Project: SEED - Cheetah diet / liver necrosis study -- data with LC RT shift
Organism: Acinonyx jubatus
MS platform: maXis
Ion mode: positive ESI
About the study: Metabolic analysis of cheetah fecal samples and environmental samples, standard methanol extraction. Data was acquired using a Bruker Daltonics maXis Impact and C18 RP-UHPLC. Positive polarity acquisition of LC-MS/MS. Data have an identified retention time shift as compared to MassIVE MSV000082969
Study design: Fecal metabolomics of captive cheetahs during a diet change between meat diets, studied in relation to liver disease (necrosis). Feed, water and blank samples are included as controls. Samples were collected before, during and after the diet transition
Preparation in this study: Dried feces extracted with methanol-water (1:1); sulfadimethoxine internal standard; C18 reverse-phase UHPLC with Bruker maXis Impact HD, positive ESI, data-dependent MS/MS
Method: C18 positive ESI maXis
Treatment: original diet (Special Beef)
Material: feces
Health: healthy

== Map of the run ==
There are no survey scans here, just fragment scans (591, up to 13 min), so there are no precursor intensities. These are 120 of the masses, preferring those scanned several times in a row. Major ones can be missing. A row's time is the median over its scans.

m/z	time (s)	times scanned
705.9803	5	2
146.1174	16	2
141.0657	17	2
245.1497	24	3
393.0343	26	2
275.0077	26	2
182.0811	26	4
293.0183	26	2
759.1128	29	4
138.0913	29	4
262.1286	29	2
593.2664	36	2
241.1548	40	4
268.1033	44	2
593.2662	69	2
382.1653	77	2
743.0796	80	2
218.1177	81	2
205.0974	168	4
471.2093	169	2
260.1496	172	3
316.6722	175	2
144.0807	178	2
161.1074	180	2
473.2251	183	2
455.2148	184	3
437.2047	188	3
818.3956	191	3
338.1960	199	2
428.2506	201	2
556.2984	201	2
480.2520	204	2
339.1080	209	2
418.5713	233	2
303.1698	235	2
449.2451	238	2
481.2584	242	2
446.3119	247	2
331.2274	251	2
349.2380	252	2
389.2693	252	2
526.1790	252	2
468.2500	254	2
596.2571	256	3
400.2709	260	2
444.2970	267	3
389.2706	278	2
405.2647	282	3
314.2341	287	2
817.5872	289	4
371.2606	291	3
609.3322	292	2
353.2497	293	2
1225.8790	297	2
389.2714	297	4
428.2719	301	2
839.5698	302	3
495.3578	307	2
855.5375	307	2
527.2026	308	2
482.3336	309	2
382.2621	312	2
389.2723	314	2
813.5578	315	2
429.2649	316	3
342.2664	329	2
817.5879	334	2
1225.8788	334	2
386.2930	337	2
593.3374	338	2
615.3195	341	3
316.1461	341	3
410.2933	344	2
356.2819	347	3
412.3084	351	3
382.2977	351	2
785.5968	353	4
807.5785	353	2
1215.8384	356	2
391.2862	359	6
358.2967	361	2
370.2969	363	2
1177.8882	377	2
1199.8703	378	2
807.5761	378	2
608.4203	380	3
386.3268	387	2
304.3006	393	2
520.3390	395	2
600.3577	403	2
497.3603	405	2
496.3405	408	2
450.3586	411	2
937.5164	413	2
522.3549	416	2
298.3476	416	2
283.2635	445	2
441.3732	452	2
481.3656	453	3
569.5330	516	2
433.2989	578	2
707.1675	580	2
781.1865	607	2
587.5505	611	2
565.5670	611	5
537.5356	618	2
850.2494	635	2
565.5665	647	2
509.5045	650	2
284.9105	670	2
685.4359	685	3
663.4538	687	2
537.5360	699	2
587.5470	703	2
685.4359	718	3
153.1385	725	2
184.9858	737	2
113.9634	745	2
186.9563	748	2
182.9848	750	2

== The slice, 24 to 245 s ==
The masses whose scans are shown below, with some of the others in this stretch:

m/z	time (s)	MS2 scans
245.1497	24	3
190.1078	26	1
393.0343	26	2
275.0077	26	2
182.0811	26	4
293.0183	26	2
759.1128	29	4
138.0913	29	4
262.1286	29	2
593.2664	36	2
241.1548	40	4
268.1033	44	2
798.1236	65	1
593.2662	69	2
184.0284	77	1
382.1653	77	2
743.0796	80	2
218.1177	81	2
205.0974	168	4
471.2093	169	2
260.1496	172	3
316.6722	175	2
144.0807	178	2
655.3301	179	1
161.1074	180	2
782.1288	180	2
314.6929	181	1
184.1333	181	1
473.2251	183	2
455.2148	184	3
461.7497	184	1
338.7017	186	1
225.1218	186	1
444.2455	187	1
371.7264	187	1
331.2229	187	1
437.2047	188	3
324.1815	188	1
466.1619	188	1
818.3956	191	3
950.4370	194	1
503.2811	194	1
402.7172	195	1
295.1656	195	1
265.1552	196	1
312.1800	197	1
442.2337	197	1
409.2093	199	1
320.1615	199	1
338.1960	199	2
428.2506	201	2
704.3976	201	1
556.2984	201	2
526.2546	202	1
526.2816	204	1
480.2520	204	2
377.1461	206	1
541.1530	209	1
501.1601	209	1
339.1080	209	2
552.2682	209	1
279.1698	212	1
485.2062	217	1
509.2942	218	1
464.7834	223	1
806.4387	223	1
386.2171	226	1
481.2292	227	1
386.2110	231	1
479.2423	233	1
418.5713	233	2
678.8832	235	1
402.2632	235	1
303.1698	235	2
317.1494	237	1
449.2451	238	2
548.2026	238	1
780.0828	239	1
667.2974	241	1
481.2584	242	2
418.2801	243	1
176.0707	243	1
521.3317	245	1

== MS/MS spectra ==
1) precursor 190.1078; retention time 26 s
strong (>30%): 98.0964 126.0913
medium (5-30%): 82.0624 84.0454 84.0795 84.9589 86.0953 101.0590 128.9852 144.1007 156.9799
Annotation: The ion is C8H16NO4+. Class: Carboxylic acids and derivatives.
Assigned peaks:
m/z 84.0454 C4H6NO+
m/z 84.0795 C5H10N+
m/z 86.0953 C5H12N+
m/z 98.0964 C6H12N+ (loss of C2H4O4)
m/z 101.0590 C5H9O2+ (loss of C3H7NO2)
m/z 126.0913 C7H12NO+ (loss of CH2O2 + H2O)
m/z 144.1007 C7H14NO2+ (loss of CH2O2)

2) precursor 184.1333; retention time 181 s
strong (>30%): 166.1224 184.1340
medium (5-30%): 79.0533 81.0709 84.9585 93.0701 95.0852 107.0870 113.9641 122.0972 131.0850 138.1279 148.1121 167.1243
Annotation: Likely formula C10H17NO2 ([M+H]+, ion C10H18NO2+).
Assigned peaks:
m/z 79.0533 C6H7+
m/z 81.0709 C6H9+
m/z 93.0701 C7H9+ (loss of C3H9NO2)
m/z 95.0852 C7H11+ (loss of C3H7NO2)
m/z 107.0870 C8H11+ (loss of C2H7NO2)
m/z 122.0972 C8H12N+ (loss of C2H6O2)
m/z 131.0850 C10H11+ (loss of 2 H2O + NH3)
m/z 138.1279 C9H16N+ (loss of CH2O2)
m/z 148.1121 C10H14N+ (loss of 2 H2O)
m/z 166.1224 C10H16NO+ (loss of H2O)
m/z 184.1340 precursor

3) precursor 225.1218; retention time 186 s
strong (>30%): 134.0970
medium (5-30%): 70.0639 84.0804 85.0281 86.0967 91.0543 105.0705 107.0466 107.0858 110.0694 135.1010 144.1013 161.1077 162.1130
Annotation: Best ion formula, uncertain: C11H17N2O3+. This scan alone may not settle the call.
Assigned peaks:
m/z 70.0639 C4H8N+
m/z 84.0804 C5H10N+
m/z 85.0281 C4H5O2+
m/z 86.0967 C5H12N+
m/z 91.0543 C7H7+
m/z 105.0705 C8H9+
m/z 107.0466 C2H7N2O3+
m/z 107.0858 C8H11+
m/z 134.0970 C9H12N+ (loss of C2H5NO3)
m/z 144.1013 C7H14NO2+ (loss of C4H3NO)
m/z 161.1077 C10H13N2+ (loss of CH2O2 + H2O)

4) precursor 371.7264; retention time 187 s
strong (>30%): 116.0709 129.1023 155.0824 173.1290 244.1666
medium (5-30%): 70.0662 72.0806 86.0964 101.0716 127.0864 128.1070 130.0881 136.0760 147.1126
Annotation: Low-mass fragments fit 130.0881 C6H12NO2+, 116.0709 C5H10NO2+, 101.0716 C4H9N2O+, 86.0964 C5H12N+, 72.0806 C4H10N+, 70.0662 C4H8N+.

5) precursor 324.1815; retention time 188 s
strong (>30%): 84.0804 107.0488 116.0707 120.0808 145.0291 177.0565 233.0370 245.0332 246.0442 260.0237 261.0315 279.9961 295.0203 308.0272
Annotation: Likely formula C17H25NO5 ([M+H]+, ion C17H26NO5+). Much of the strong signal is not assigned to this ion.

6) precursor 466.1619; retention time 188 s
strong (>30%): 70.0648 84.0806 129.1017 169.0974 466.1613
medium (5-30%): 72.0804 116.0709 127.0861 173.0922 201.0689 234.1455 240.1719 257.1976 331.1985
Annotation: Low-mass fragments fit 116.0709 C5H10NO2+, 84.0806 C5H10N+, 72.0804 C4H10N+, 70.0648 C4H8N+.

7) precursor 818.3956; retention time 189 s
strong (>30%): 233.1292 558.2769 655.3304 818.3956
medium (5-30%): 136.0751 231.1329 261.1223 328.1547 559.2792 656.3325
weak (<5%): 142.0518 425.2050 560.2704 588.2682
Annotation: Best ion formula, uncertain: C38H56N7O13+.
Assigned peaks:
m/z 136.0751 C8H10NO+
m/z 142.0518 C6H8NO3+
m/z 231.1329 C10H19N2O4+
m/z 233.1292 C13H17N2O2+
m/z 818.3956 precursor

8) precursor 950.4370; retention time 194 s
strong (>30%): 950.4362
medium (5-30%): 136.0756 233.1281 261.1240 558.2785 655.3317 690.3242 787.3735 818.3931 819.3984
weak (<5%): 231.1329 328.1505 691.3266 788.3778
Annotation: Mass differences fit C5H8O4 to 818.3931, C6H10O5 to 788.3778.

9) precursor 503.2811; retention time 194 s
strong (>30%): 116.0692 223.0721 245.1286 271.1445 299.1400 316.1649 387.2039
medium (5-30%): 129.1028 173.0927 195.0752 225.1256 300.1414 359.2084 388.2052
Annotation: Best ion formula, uncertain: C21H39N6O8+. Another ion of the same compound would help confirm this.
Assigned peaks:
m/z 129.1028 C6H13N2O+
m/z 173.0927 C7H13N2O3+
m/z 245.1286 C14H17N2O2+
m/z 271.1445 C16H19N2O2+
m/z 316.1649 C12H22N5O5+

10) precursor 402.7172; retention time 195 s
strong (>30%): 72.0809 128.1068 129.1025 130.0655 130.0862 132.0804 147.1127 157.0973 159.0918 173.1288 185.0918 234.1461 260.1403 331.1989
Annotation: Low-mass fragments fit 72.0809 C4H10N+.

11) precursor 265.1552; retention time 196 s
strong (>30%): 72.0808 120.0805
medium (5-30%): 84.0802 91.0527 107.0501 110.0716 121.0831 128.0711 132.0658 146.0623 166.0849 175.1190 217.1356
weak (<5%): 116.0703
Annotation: Likely formula C14H20N2O3 ([M+H]+, ion C14H21N2O3+).
Ranked candidates for C14H20N2O3 [M+H]+:
Valylphenylalanine, CC(C)C(N)C(=O)NC(Cc1ccccc1)C(=O)O: 10%
not listed: 90%
Assigned peaks:
m/z 72.0808 C4H10N+
m/z 84.0802 C5H10N+
m/z 91.0527 C7H7+
m/z 107.0501 C7H7O+
m/z 116.0703 C5H10NO2+
m/z 120.0805 C8H10N+
m/z 128.0711 C6H10NO2+
m/z 132.0658 C5H10NO3+
m/z 166.0849 C9H12NO2+ (loss of C5H9NO)
m/z 217.1356 C13H17N2O+ (loss of CH4O2)

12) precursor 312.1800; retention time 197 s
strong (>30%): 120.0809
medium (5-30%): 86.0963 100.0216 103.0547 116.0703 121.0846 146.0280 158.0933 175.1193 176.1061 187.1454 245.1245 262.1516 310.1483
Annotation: Low-mass fragments fit 116.0703 C5H10NO2+, 86.0963 C5H12N+.

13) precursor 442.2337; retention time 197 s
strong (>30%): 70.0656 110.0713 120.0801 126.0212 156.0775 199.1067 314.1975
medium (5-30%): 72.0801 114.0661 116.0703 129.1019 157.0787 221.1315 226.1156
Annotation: Low-mass fragments fit 116.0703 C5H10NO2+, 72.0801 C4H10N+, 70.0656 C4H8N+. Candidate ion formulas, none certain: C24H32N3O5+ 0.20.

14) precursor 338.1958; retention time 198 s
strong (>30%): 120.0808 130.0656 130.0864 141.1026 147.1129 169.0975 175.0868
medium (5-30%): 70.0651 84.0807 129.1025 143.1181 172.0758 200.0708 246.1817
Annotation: Low-mass fragments fit 84.0807 C5H10N+, 70.0651 C4H8N+.

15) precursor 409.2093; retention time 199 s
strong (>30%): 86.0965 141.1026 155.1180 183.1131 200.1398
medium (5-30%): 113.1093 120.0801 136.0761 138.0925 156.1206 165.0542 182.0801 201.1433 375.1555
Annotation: [M+H]+ of C19H28N4O6; a weak lead is Asn-Leu-Tyr, CC(C)CC(NC(=O)C(N)CC(N)=O)C(=O)NC(Cc1ccc(O)cc1)C(=O)O or something close to it. Class: Polypeptides.
Ranked candidates for C19H28N4O6 [M+H]+:
Asn-Leu-Tyr, CC(C)CC(NC(=O)C(N)CC(N)=O)C(=O)NC(Cc1ccc(O)cc1)C(=O)O: 42%
Asn-Ile-Tyr, CCC(C)C(NC(=O)C(N)CC(N)=O)C(=O)NC(Cc1ccc(O)cc1)C(=O)O: 10%
not listed: 48%
Assigned peaks:
m/z 86.0965 C5H12N+
m/z 113.1093 C6H13N2+
m/z 120.0801 C8H10N+
m/z 136.0761 C8H10NO+
m/z 138.0925 C8H12NO+
m/z 141.1026 C7H13N2O+
m/z 155.1180 C8H15N2O+
m/z 165.0542 C9H9O3+
m/z 183.1131 C9H15N2O2+
m/z 200.1398 C9H18N3O2+

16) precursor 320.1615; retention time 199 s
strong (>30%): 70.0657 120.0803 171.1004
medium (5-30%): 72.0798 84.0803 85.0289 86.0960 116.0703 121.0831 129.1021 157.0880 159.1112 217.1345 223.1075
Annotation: [M+H]+ of C16H21N3O4; a weak lead is Pro-Phe-Gly, O=C(O)CNC(=O)C(Cc1ccccc1)NC(=O)C1CCCN1 or something close to it. This scan alone may not settle the call.
Assigned peaks:
m/z 70.0657 C4H8N+
m/z 72.0798 C4H10N+
m/z 84.0803 C5H10N+
m/z 85.0289 C4H5O2+
m/z 86.0960 C5H12N+
m/z 116.0703 C5H10NO2+
m/z 120.0803 C8H10N+
m/z 129.1021 C6H13N2O+
m/z 157.0880 C8H13O3+
m/z 217.1345 C13H17N2O+
m/z 223.1075 C11H15N2O3+ (loss of C5H7NO)

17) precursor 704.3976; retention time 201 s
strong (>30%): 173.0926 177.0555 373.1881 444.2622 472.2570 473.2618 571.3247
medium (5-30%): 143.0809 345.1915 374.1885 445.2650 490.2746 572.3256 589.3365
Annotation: Likely formula C32H55N7O9 ([M+Na]+, ion C32H55N7NaO9+). Another ion of the same compound would help confirm this.
Assigned peaks:
m/z 177.0555 C10H9O3+

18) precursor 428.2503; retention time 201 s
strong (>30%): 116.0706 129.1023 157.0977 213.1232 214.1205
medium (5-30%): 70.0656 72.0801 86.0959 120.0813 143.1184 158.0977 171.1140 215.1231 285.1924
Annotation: [M+H]+ of C19H33N5O6; a weak lead is CC(C)C(NC(=O)CN)C(=O)NCC(=O)NC(C(=O)N1CCCC1C(=O)O)C(C)C or something close to it. Class: Polypeptides.
Assigned peaks:
m/z 70.0656 C4H8N+
m/z 72.0801 C4H10N+
m/z 86.0959 C5H12N+
m/z 116.0706 C5H10NO2+
m/z 120.0813 C8H10N+
m/z 129.1023 C6H13N2O+
m/z 143.1184 C7H15N2O+
m/z 157.0977 C7H13N2O2+
m/z 158.0977 C11H12N+
m/z 171.1140 C8H15N2O2+
m/z 213.1232 C10H17N2O3+
m/z 285.1924 C13H25N4O3+

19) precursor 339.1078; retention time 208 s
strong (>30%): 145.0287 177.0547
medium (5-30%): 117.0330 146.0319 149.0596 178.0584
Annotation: The ion is C16H19O8+.
Assigned peaks:
m/z 117.0330 C8H5O+
m/z 145.0287 C9H5O2+
m/z 149.0596 C9H9O2+
m/z 177.0547 C10H9O3+

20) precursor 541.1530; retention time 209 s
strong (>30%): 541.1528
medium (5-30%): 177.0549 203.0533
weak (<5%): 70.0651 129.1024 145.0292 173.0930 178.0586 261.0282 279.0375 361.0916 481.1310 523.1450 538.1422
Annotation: Likely formula C22H30O14 ([M+Na]+, ion C22H30NaO14+).
Assigned peaks:
m/z 145.0292 C9H5O2+
m/z 173.0930 C10H14NaO+
m/z 177.0549 C10H9O3+
m/z 279.0375 C9H11O10+
m/z 361.0916 C16H18NaO8+
m/z 481.1310 C20H26NaO12+ (loss of C2H4O2)
m/z 523.1450 C22H28NaO13+ (loss of H2O)
m/z 541.1528 precursor

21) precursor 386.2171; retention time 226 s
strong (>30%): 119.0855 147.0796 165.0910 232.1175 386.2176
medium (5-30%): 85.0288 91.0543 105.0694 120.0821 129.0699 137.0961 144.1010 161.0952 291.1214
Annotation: Likely formula C19H31NO7 ([M+H]+, ion C19H32NO7+).
Assigned peaks:
m/z 85.0288 C4H5O2+
m/z 91.0543 C7H7+
m/z 105.0694 C8H9+
m/z 119.0855 C9H11+
m/z 120.0821 C8H10N+
m/z 129.0699 C10H9+
m/z 137.0961 C9H13O+
m/z 144.1010 C7H14NO2+
m/z 147.0796 C10H11O+
m/z 161.0952 C11H13O+
m/z 165.0910 C10H13O2+
m/z 232.1175 C10H18NO5+
m/z 291.1214 C16H19O5+
m/z 386.2176 precursor

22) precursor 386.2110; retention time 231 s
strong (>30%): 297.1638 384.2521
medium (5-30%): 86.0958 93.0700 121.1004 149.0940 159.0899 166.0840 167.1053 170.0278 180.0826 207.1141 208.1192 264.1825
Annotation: Low-mass fragments fit 86.0958 C5H12N+.

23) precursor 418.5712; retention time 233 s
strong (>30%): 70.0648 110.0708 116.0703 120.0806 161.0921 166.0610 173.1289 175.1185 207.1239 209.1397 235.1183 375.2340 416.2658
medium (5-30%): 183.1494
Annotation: Low-mass fragments fit 116.0703 C5H10NO2+, 70.0648 C4H8N+.

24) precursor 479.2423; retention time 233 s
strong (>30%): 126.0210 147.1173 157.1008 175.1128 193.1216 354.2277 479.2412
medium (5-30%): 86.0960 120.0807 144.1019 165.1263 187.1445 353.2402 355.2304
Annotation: Low-mass fragments fit 86.0960 C5H12N+.

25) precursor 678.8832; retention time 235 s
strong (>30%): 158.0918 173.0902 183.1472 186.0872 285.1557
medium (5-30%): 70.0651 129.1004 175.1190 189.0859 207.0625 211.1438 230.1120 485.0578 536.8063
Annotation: Low-mass fragments fit 70.0651 C4H8N+.

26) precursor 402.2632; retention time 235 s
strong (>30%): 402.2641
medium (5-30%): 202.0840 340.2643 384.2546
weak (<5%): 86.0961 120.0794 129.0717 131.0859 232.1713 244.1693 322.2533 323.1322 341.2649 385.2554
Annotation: Likely formula C24H35NO4 ([M+H]+, ion C24H36NO4+). This scan alone may not settle the call.
Ranked candidates for C24H35NO4 [M+H]+:
Aspochalasin D, CC1=CC2C=C(C)C(C)C3C(CC(C)C)N=C(O)C23C(=O)C=CC(O)C(O)CC1: 5%
Aspergillin PZ, CC1=CC2C3C(CC(=O)C24C(=O)NC(CC(C)C)C4C1C)C1OC3(C)CCC1O: 3%
Aspochalasin M, CC1=CC2C=C(C)C(C)C3C(CC(C)C)NC(=O)C23C(=O)CCC(O)C(=O)CC1: 3%
not listed: 89%
Assigned peaks:
m/z 86.0961 C5H12N+
m/z 120.0794 C8H10N+
m/z 129.0717 C10H9+
m/z 131.0859 C10H11+
m/z 232.1713 C15H22NO+
m/z 244.1693 C16H22NO+
m/z 322.2533 C23H32N+ (loss of CH4O4)
m/z 340.2643 C23H34NO+ (loss of CH2O3)
m/z 384.2546 C24H34NO3+ (loss of H2O)
m/z 402.2641 precursor

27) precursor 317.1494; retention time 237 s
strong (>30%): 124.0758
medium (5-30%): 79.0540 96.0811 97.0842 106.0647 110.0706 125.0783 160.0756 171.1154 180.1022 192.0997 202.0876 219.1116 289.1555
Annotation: Likely formula C17H20N2O4 ([M+H]+, ion C17H21N2O4+). Class: Carboxylic acids and derivatives.
Assigned peaks:
m/z 79.0540 C6H7+
m/z 96.0811 C6H10N+
m/z 106.0647 C7H8N+
m/z 124.0758 C7H10NO+
m/z 160.0756 C10H10NO+
m/z 171.1154 C13H15+
m/z 180.1022 C10H14NO2+
m/z 202.0876 C12H12NO2+
m/z 219.1116 C12H15N2O2+ (loss of C5H6O2)
m/z 289.1555 C16H21N2O3+ (loss of CO)

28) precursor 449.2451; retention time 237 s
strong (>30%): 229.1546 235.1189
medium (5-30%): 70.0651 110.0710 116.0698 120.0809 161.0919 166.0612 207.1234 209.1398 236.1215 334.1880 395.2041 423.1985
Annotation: Probably not a sample metabolite as such: magnesium adduct ion, MgC17H37N4O8+.

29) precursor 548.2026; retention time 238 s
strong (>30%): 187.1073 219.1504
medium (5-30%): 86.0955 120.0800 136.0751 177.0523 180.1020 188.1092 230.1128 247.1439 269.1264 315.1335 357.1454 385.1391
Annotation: Likely formula C29H29N3O8 ([M+H]+, ion C29H30N3O8+). This scan alone may not settle the call.
Ranked candidates for C29H29N3O8 [M+H]+:
CC(=O)NC1Cc2ccc(cc2)Oc2cc(ccc2O)CC(C(=O)O)N=C(O)C(Cc2ccc(O)cc2)N=C1O: 13%
CC(=O)NC1Cc2cccc(c2)Oc2cc(ccc2O)CC(C(=O)O)NC(=O)C(Cc2ccc(O)cc2)NC1=O: 11%
not listed: 76%
Assigned peaks:
m/z 86.0955 C5H12N+
m/z 120.0800 C8H10N+
m/z 136.0751 C8H10NO+
m/z 177.0523 C5H9N2O5+
m/z 180.1020 C10H14NO2+
m/z 187.1073 C8H15N2O3+
m/z 219.1504 C13H19N2O+
m/z 230.1128 C9H16N3O4+
m/z 247.1439 C14H19N2O2+
m/z 315.1335 C17H19N2O4+
m/z 385.1391 C20H21N2O6+

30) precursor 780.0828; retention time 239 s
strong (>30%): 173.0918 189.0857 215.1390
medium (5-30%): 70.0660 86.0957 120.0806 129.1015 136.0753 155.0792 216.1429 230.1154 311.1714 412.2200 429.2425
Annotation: Low-mass fragments fit 86.0957 C5H12N+, 70.0660 C4H8N+.

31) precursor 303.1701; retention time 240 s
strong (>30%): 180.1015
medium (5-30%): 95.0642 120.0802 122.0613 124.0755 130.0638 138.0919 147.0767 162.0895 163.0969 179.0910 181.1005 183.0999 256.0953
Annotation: Best ion formula, uncertain: C17H23N2O3+.
Assigned peaks:
m/z 120.0802 C8H10N+
m/z 122.0613 C7H8NO+
m/z 124.0755 C7H10NO+
m/z 130.0638 C9H8N+
m/z 138.0919 C8H12NO+
m/z 147.0767 C5H11N2O3+
m/z 180.1015 C10H14NO2+
m/z 181.1005 C14H13+
m/z 183.0999 C10H15O3+

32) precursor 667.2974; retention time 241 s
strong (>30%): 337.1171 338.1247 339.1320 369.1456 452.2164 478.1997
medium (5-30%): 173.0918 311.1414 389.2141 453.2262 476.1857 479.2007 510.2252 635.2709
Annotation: Best ion formula, uncertain: C34H43N4O10+.
Assigned peaks:
m/z 173.0918 C7H13N2O3+
m/z 338.1247 C16H20NO7+
m/z 452.2164 C25H30N3O5+
m/z 635.2709 C33H39N4O9+ (loss of CH4O)

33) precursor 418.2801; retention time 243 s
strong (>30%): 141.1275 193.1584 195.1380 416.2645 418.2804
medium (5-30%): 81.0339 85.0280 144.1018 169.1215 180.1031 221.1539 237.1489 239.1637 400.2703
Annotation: Best ion formula, uncertain: C21H40NO7+. Class: Fatty Acyls.
Assigned peaks:
m/z 81.0339 C5H5O+
m/z 85.0280 C4H5O2+
m/z 141.1275 C9H17O+
m/z 144.1018 C7H14NO2+
m/z 169.1215 C10H17O2+
m/z 180.1031 C10H14NO2+
m/z 193.1584 C13H21O+
m/z 195.1380 C12H19O2+
m/z 221.1539 C14H21O2+
m/z 239.1637 C14H23O3+
m/z 400.2703 C21H38NO6+ (loss of H2O)
m/z 418.2804 precursor

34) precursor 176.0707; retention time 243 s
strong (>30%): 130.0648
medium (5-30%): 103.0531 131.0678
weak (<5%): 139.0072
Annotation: Tentatively Indole-3-acetic acid, O=C(O)Cc1c[nH]c2ccccc12 (C10H9NO2, [M+H]+). Class: Indoles and derivatives.
Ranked candidates for C10H9NO2 [M+H]+:
Indole-3-acetic acid, O=C(O)Cc1c[nH]c2ccccc12: 53%
not listed: 47%
Assigned peaks:
m/z 103.0531 C8H7+ (loss of C2H3NO2)
m/z 130.0648 C9H8N+ (loss of CH2O2)

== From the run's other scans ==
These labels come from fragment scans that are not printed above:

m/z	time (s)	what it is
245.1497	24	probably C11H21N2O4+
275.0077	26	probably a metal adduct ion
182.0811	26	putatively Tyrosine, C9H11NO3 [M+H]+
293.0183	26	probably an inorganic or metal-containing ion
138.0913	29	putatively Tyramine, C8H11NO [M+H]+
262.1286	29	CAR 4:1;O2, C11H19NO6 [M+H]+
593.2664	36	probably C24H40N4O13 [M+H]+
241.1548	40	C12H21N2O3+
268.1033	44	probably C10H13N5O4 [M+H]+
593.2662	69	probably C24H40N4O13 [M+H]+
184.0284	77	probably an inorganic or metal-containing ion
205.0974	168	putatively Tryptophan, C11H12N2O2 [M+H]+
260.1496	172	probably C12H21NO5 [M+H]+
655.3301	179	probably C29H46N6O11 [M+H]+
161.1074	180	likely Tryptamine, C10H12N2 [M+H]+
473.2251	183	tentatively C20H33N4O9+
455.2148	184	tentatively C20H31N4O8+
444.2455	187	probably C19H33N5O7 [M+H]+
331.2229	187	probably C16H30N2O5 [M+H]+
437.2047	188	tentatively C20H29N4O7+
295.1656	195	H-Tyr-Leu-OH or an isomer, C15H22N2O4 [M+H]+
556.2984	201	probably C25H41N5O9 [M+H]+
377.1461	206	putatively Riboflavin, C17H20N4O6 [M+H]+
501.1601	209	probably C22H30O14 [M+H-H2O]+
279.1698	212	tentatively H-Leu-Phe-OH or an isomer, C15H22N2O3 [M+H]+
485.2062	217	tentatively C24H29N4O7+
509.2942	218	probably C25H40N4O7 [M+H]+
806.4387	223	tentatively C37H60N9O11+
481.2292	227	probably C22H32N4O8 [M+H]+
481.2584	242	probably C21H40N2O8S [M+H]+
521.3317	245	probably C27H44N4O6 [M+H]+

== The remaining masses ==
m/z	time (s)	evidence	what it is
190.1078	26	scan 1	C8H16NO4+
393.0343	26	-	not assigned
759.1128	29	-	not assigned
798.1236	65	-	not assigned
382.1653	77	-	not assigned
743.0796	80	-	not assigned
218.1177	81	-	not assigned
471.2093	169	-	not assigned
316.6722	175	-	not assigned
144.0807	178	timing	probably [M+H-NH3]+ of the molecule that gives 161.1074 (likely Tryptamine)
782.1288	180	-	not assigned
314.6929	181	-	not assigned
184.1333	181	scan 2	probably C10H17NO2 [M+H]+
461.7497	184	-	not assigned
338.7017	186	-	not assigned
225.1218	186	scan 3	tentatively C11H17N2O3+
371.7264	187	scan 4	not assigned
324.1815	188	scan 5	probably C17H25NO5 [M+H]+ (the spectrum may be mixed)
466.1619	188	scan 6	not assigned
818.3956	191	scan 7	tentatively C38H56N7O13+
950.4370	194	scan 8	not assigned
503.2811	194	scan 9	tentatively C21H39N6O8+
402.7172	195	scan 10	not assigned
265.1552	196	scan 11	probably C14H20N2O3 [M+H]+
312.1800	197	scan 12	not assigned
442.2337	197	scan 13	not assigned
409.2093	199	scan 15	tentatively Asn-Leu-Tyr or an isomer, C19H28N4O6 [M+H]+
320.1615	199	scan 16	tentatively Pro-Phe-Gly or an isomer, C16H21N3O4 [M+H]+
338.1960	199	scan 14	not assigned
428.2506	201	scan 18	tentatively CC(C)C(NC(=O)CN)C(=O)NCC(=O)NC(C(=O)N1CCCC1C(=O)O)C(C)C or an isomer, C19H33N5O6 [M+H]+
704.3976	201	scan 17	probably C32H55N7O9 [M+Na]+
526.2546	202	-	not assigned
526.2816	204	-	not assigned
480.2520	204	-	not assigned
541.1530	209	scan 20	probably C22H30O14 [M+Na]+
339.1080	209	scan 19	C16H19O8+
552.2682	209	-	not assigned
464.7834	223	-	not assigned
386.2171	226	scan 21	probably C19H31NO7 [M+H]+
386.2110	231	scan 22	not assigned
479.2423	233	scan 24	not assigned
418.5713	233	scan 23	not assigned
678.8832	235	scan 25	not assigned
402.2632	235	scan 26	probably C24H35NO4 [M+H]+
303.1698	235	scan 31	tentatively C17H23N2O3+
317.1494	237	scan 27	probably C17H20N2O4 [M+H]+
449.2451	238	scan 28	probably a magnesium adduct ion
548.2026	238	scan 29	probably C29H29N3O8 [M+H]+
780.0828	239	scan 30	not assigned
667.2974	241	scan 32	tentatively C34H43N4O10+
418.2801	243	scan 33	tentatively C21H40NO7+
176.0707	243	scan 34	tentatively Indole-3-acetic acid, C10H9NO2 [M+H]+

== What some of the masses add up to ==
- At 180 s, 2 masses probably come from one molecule, likely Tryptamine (C10H12N2): 161.1074 [M+H]+ and 144.0807 [M+H-NH3]+.